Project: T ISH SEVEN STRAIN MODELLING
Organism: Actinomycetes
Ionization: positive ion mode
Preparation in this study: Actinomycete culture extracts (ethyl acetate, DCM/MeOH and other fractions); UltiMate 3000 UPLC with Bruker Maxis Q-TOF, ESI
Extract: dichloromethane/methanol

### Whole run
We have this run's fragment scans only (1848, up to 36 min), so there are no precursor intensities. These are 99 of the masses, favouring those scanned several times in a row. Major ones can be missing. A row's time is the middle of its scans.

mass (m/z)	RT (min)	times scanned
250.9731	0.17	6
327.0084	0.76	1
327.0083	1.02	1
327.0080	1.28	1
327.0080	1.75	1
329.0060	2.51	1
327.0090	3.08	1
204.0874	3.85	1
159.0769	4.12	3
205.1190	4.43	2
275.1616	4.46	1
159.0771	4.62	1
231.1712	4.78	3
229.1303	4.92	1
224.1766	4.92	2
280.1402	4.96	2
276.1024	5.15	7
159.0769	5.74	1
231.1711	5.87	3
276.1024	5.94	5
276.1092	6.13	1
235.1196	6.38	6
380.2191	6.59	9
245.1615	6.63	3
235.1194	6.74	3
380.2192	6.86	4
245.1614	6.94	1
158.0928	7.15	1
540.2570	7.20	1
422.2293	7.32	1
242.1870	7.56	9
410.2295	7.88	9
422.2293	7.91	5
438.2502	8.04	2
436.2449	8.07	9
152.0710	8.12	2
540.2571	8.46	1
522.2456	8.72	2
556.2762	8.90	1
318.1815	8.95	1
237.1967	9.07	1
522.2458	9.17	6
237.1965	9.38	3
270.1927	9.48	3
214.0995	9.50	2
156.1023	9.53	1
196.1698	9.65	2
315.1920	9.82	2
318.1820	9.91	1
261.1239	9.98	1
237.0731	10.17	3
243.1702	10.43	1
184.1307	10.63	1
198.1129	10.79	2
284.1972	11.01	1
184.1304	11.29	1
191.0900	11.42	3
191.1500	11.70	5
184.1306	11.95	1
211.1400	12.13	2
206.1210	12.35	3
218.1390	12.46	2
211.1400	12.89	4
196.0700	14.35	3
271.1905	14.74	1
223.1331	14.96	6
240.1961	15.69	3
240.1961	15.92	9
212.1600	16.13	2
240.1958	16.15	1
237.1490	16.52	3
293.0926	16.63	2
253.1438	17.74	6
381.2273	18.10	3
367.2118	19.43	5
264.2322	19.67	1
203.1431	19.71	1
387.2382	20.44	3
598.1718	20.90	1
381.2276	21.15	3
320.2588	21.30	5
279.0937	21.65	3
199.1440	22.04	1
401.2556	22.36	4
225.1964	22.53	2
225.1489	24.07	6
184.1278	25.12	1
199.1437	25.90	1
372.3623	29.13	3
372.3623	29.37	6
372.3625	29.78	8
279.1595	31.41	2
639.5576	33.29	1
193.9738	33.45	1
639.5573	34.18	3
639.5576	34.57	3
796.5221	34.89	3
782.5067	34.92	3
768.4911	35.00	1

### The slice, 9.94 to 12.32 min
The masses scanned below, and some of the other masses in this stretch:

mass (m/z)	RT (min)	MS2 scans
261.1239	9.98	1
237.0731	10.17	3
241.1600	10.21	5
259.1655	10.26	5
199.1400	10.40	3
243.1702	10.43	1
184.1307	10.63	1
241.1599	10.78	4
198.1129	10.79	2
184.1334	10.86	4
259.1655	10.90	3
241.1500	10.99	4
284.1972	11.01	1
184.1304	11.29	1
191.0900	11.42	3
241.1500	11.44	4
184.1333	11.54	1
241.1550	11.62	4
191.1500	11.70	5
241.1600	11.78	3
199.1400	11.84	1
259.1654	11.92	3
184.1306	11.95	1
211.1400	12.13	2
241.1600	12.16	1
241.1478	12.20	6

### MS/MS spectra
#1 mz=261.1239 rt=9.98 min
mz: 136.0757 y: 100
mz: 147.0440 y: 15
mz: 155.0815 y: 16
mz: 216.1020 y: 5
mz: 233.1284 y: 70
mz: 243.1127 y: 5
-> Ion C14H17N2O3+, likely [M+H]+ of C14H16N2O3; structure open.
Possible structures for C14H16N2O3 [M+H]+ (probability):
0.16 cyclo(tyrosyl-prolyl), O=C1NC(Cc2ccc(O)cc2)C(=O)N2CCCC12
0.84 something else
Fragment ions:
m/z 136.0757 C8H10NO+ (C6H7NO2 lost)
m/z 147.0440 C9H7O2+ (C5H10N2O lost)
m/z 155.0815 C7H11N2O2+ (C7H6O lost)
m/z 216.1020 C13H14NO2+ (CH3NO lost)
m/z 233.1284 C13H17N2O2+ (CO lost)
m/z 243.1127 C14H15N2O2+ (H2O lost)

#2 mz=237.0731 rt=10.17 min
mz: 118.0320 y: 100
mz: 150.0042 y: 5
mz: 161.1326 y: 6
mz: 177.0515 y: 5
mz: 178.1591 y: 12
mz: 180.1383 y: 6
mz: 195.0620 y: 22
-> Ion C8H17N2O2S2+, likely [M+H]+ of C8H16N2O2S2; structure open. Class: Carboxylic acids and derivatives.
Possible structures for C8H16N2O2S2 [M+H]+ (probability):
0.36 N-[2-(2-acetamidoethyldisulfanyl)ethyl]acetamide, CC(=O)NCCSSCCNC(C)=O
0.64 something else
Fragment ions:
m/z 118.0320 C4H8NOS+ (C4H9NOS lost)
m/z 150.0042 C4H8NOS2+ (C4H9NO lost)
m/z 177.0515 C6H13N2S2+ (C2H4O2 lost)
m/z 195.0620 C6H15N2OS2+ (C2H2O lost)

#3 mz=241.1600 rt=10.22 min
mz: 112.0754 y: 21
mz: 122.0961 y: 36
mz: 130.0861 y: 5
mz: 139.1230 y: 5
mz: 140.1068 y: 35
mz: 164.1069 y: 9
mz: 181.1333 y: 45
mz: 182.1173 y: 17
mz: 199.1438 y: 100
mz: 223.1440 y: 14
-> Unassigned.

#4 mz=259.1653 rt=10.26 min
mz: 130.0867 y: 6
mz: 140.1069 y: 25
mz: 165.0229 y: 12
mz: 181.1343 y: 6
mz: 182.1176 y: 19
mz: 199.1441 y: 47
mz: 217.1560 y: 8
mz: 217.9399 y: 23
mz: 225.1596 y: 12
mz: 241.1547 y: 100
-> Ion C12H23N2O4+, likely [M+H]+ of C12H22N2O4; structure open.
Fragment ions:
m/z 241.1547 C12H21N2O3+ (H2O lost)

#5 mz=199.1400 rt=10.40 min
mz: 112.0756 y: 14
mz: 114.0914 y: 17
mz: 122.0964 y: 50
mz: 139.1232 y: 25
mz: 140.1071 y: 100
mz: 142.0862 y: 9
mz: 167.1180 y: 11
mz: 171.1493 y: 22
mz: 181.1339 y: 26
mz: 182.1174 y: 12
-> Unassigned.

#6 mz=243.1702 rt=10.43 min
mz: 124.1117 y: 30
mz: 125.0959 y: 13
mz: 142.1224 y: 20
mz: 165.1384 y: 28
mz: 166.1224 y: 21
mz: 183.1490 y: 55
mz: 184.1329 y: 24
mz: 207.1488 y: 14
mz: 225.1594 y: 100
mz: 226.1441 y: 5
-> Ion C12H23N2O3+, likely [M+H]+ of C12H22N2O3; structure open. Class: Carboxylic acids and derivatives.
Fragment ions:
m/z 124.1117 C8H14N+ (C4H9NO3 lost)
m/z 125.0959 C8H13O+ (C4H10N2O2 lost)
m/z 142.1224 C8H16NO+ (C4H7NO2 lost)
m/z 165.1384 C10H17N2+ (C2H6O3 lost)
m/z 166.1224 C10H16NO+ (C2H7NO2 lost)
m/z 183.1490 C10H19N2O+ (C2H4O2 lost)
m/z 184.1329 C10H18NO2+ (C2H5NO lost)
m/z 207.1488 C12H19N2O+ (2 H2O lost)
m/z 225.1594 C12H21N2O2+ (H2O lost)
m/z 226.1441 C12H20NO3+ (NH3 lost)

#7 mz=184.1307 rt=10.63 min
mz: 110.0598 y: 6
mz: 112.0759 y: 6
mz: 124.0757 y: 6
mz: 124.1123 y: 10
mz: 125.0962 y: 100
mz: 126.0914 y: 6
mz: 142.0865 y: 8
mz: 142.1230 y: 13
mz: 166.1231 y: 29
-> Ranked ion formulas (unconfirmed): C8H19NNaO2+, score 0.10.

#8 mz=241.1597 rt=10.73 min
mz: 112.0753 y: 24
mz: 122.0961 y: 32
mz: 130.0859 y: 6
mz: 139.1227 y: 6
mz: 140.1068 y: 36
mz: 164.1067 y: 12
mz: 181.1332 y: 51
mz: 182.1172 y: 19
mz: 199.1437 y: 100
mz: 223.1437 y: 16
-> No confident match or formula.

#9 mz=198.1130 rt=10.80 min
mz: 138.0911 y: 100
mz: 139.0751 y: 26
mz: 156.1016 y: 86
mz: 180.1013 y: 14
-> Ion C10H16NO3+, likely [M+H]+ of C10H15NO3; structure open.
Fragment ions:
m/z 138.0911 C8H12NO+ (C2H4O2 lost)
m/z 139.0751 C8H11O2+ (C2H5NO lost)
m/z 156.1016 C8H14NO2+ (C2H2O lost)
m/z 180.1013 C10H14NO2+ (H2O lost)

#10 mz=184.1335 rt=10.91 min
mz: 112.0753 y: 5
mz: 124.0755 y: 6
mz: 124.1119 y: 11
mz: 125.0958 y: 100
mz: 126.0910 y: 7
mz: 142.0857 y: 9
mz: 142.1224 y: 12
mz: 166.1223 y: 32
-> Ion formula C10H18NO2+; adduct and structure open.
Fragment ions:
m/z 112.0753 C6H10NO+ (C4H8O lost)
m/z 124.0755 C7H10NO+ (C3H8O lost)
m/z 124.1119 C8H14N+ (C2H4O2 lost)
m/z 125.0958 C8H13O+ (C2H5NO lost)
m/z 126.0910 C7H12NO+ (C3H6O lost)
m/z 142.1224 C8H16NO+ (C2H2O lost)
m/z 166.1223 C10H16NO+ (H2O lost)

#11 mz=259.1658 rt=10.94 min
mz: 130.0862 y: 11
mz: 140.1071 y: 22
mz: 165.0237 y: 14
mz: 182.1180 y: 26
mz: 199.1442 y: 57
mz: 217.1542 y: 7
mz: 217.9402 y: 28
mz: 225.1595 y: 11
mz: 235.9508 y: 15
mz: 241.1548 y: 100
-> Ion C12H23N2O4+, likely [M+H]+ of C12H22N2O4; structure open.
Fragment ions:
m/z 217.1542 C10H21N2O3+ (C2H2O lost)
m/z 241.1548 C12H21N2O3+ (H2O lost)

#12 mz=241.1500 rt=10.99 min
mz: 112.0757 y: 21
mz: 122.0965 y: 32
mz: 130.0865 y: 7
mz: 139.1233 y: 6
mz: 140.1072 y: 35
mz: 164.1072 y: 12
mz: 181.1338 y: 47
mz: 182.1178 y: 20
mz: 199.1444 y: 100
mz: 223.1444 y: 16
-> No confident match or formula.

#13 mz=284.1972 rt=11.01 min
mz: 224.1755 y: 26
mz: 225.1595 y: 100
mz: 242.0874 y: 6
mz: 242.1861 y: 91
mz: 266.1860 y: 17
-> Ion C14H26N3O3+, likely [M+H]+ of C14H25N3O3; structure open.
Possible structures for C14H25N3O3 [M+H]+ (probability):
0.13 CC(=O)NCCCCC1NC(=O)C(CC(C)C)NC1=O (in silico)
0.87 something else
Fragment ions:
m/z 224.1755 C12H22N3O+ (C2H4O2 lost)
m/z 225.1595 C12H21N2O2+ (C2H5NO lost)
m/z 242.1861 C12H24N3O2+ (C2H2O lost)
m/z 266.1860 C14H24N3O2+ (H2O lost)

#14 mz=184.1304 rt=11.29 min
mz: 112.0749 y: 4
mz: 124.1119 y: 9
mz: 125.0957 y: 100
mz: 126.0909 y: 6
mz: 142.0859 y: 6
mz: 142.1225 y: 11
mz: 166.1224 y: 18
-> Ranked ion formulas (unconfirmed): C8H19NNaO2+, score 0.13.

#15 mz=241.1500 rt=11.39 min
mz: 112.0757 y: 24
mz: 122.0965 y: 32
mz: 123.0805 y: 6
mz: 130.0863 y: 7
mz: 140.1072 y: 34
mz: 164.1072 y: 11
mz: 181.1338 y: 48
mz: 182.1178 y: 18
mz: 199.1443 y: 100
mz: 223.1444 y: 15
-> Not annotated.

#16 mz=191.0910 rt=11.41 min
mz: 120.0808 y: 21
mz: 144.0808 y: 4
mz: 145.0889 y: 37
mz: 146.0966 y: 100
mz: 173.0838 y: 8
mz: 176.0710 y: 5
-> Small ions: 120.0808 C8H10N+. Often a marker: 120.0808 (phenylalanine immonium); isomers are possible.

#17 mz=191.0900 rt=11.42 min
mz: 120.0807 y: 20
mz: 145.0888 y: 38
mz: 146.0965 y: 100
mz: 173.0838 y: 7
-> Unassigned.

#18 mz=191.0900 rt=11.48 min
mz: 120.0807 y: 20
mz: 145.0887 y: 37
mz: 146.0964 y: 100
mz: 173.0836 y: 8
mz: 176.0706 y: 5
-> No annotation.

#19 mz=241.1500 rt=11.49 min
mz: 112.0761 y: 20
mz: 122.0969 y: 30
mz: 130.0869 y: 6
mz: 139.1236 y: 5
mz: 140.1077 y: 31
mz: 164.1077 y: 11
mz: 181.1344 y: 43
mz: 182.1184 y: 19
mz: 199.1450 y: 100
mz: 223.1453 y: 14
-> No confident match or formula.

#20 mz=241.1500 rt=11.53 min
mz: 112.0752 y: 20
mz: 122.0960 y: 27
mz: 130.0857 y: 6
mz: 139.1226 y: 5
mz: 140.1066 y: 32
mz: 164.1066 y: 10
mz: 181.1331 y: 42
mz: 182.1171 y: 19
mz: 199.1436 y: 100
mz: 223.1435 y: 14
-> No confident match or formula.

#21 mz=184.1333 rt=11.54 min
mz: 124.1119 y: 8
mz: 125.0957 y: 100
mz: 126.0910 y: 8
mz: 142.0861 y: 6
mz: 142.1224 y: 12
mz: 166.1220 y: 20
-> Ion formula C10H18NO2+; adduct and structure open.
Fragment ions:
m/z 124.1119 C8H14N+ (C2H4O2 lost)
m/z 125.0957 C8H13O+ (C2H5NO lost)
m/z 126.0910 C7H12NO+ (C3H6O lost)
m/z 142.1224 C8H16NO+ (C2H2O lost)
m/z 166.1220 C10H16NO+ (H2O lost)

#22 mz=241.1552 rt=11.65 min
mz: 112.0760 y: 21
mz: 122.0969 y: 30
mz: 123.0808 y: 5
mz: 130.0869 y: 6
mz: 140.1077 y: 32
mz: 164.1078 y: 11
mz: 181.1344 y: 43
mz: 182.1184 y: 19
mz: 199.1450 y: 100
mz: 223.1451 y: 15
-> Ion C12H21N2O3+, likely [M+H]+ of C12H20N2O3; structure open.
Fragment ions:
m/z 112.0760 C6H10NO+ (C6H11NO2 lost)
m/z 223.1451 C12H19N2O2+ (H2O lost)

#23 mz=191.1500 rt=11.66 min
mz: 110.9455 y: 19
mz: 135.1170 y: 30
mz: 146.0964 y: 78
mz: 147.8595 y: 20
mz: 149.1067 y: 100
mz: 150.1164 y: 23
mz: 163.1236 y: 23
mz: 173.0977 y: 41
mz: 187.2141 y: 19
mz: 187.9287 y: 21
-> Unassigned.

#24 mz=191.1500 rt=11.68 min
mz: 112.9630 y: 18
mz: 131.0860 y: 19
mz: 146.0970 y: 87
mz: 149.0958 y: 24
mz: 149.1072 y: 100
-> No confident match or formula.

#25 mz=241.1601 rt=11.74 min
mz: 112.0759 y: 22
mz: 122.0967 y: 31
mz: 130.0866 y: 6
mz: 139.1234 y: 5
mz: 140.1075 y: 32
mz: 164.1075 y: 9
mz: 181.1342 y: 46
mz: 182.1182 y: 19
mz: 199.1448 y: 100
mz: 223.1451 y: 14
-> Unassigned.

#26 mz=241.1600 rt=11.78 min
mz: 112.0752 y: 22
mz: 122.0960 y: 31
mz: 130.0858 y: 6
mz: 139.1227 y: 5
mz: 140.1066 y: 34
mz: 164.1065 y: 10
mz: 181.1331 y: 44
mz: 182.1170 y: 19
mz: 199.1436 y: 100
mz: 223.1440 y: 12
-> Unknown.

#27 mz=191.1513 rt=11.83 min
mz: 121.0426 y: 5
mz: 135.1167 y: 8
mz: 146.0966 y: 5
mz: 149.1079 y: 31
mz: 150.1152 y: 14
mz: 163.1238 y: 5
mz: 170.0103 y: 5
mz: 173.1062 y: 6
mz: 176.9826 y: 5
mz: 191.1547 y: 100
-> Ion C12H19N2+, likely [M+H]+ of C12H18N2; structure open.
Fragment ions:
m/z 135.1167 C10H15+ (C2H4N2 lost)
m/z 146.0966 C10H12N+ (C2H7N lost)
m/z 149.1079 C9H13N2+ (C3H6 lost)
m/z 163.1238 C10H15N2+ (C2H4 lost)
m/z 191.1547 precursor

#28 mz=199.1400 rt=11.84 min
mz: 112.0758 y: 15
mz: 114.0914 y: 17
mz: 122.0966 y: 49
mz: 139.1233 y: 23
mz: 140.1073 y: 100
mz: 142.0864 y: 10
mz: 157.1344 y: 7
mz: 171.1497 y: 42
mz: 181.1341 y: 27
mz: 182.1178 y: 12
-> Not annotated.

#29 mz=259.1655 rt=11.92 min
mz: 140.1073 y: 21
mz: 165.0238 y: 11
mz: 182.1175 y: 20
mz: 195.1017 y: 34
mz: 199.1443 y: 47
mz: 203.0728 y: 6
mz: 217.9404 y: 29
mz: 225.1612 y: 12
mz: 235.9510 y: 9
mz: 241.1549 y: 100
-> Ion C12H23N2O4+, likely [M+H]+ of C12H22N2O4; structure open.
Fragment ions:
m/z 195.1017 C11H15O3+
m/z 241.1549 C12H21N2O3+ (H2O lost)

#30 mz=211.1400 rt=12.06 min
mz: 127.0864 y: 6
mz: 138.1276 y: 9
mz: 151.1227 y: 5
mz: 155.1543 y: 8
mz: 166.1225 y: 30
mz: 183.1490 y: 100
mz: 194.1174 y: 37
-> Small ions: 155.1543 C9H19N2+, 138.1276 C9H16N+.

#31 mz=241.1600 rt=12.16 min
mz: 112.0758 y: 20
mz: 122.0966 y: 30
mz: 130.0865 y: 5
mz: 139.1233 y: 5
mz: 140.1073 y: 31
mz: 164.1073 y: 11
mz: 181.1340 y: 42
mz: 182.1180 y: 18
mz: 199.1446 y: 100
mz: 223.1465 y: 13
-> No confident match or formula.

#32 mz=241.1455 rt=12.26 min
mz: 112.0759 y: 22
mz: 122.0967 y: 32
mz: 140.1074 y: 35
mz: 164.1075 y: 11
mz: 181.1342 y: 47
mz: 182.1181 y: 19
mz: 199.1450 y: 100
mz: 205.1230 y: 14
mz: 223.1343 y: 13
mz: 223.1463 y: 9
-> Tentative composition C13H21O4+. The call may need more than this one scan. Some main peaks are unassigned, so the spectrum may be mixed.

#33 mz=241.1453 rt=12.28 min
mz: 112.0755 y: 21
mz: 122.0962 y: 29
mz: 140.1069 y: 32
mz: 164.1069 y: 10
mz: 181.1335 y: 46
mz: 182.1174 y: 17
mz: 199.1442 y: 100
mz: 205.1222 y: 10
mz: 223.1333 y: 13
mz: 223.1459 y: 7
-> Precursor loses H2O to 223.1333.

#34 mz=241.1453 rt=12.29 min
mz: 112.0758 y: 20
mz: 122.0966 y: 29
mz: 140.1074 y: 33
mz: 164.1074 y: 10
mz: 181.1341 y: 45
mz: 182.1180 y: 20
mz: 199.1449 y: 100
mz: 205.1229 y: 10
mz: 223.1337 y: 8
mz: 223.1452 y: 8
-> Unassigned.

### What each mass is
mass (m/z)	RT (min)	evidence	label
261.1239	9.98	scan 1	probably C14H16N2O3 [M+H]+
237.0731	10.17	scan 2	probably C8H16N2O2S2 [M+H]+
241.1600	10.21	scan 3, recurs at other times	not assigned (perhaps background, or a peak's tail)
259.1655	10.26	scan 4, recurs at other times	probably C12H22N2O4 [M+H]+ (perhaps background, or a peak's tail)
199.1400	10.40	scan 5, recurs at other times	not assigned (perhaps background, or a peak's tail)
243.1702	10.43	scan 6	probably C12H22N2O3 [M+H]+
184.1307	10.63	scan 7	not assigned
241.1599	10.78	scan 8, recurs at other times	not assigned (perhaps background, or a peak's tail)
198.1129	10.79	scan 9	probably C10H15NO3 [M+H]+
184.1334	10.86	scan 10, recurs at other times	C10H18NO2+ (perhaps background, or a peak's tail)
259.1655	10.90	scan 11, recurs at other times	probably C12H22N2O4 [M+H]+ (perhaps background, or a peak's tail)
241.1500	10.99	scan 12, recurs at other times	not assigned (perhaps background, or a peak's tail)
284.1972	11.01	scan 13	probably C14H25N3O3 [M+H]+
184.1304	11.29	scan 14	not assigned
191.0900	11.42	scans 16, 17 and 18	not assigned
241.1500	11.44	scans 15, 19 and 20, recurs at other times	not assigned (perhaps background, or a peak's tail)
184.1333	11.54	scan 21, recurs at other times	C10H18NO2+ (perhaps background, or a peak's tail)
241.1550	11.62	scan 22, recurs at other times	probably C12H20N2O3 [M+H]+ (perhaps background, or a peak's tail)
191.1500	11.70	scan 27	probably C12H18N2 [M+H]+
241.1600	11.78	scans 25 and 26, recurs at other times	not assigned (perhaps background, or a peak's tail)
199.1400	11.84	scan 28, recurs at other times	not assigned (perhaps background, or a peak's tail)
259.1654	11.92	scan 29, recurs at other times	probably C12H22N2O4 [M+H]+ (perhaps background, or a peak's tail)
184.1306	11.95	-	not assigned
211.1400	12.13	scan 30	not assigned
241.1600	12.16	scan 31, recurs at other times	not assigned (perhaps background, or a peak's tail)
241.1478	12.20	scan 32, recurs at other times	tentatively C13H21O4+ (the spectrum may be mixed) (perhaps background, or a peak's tail)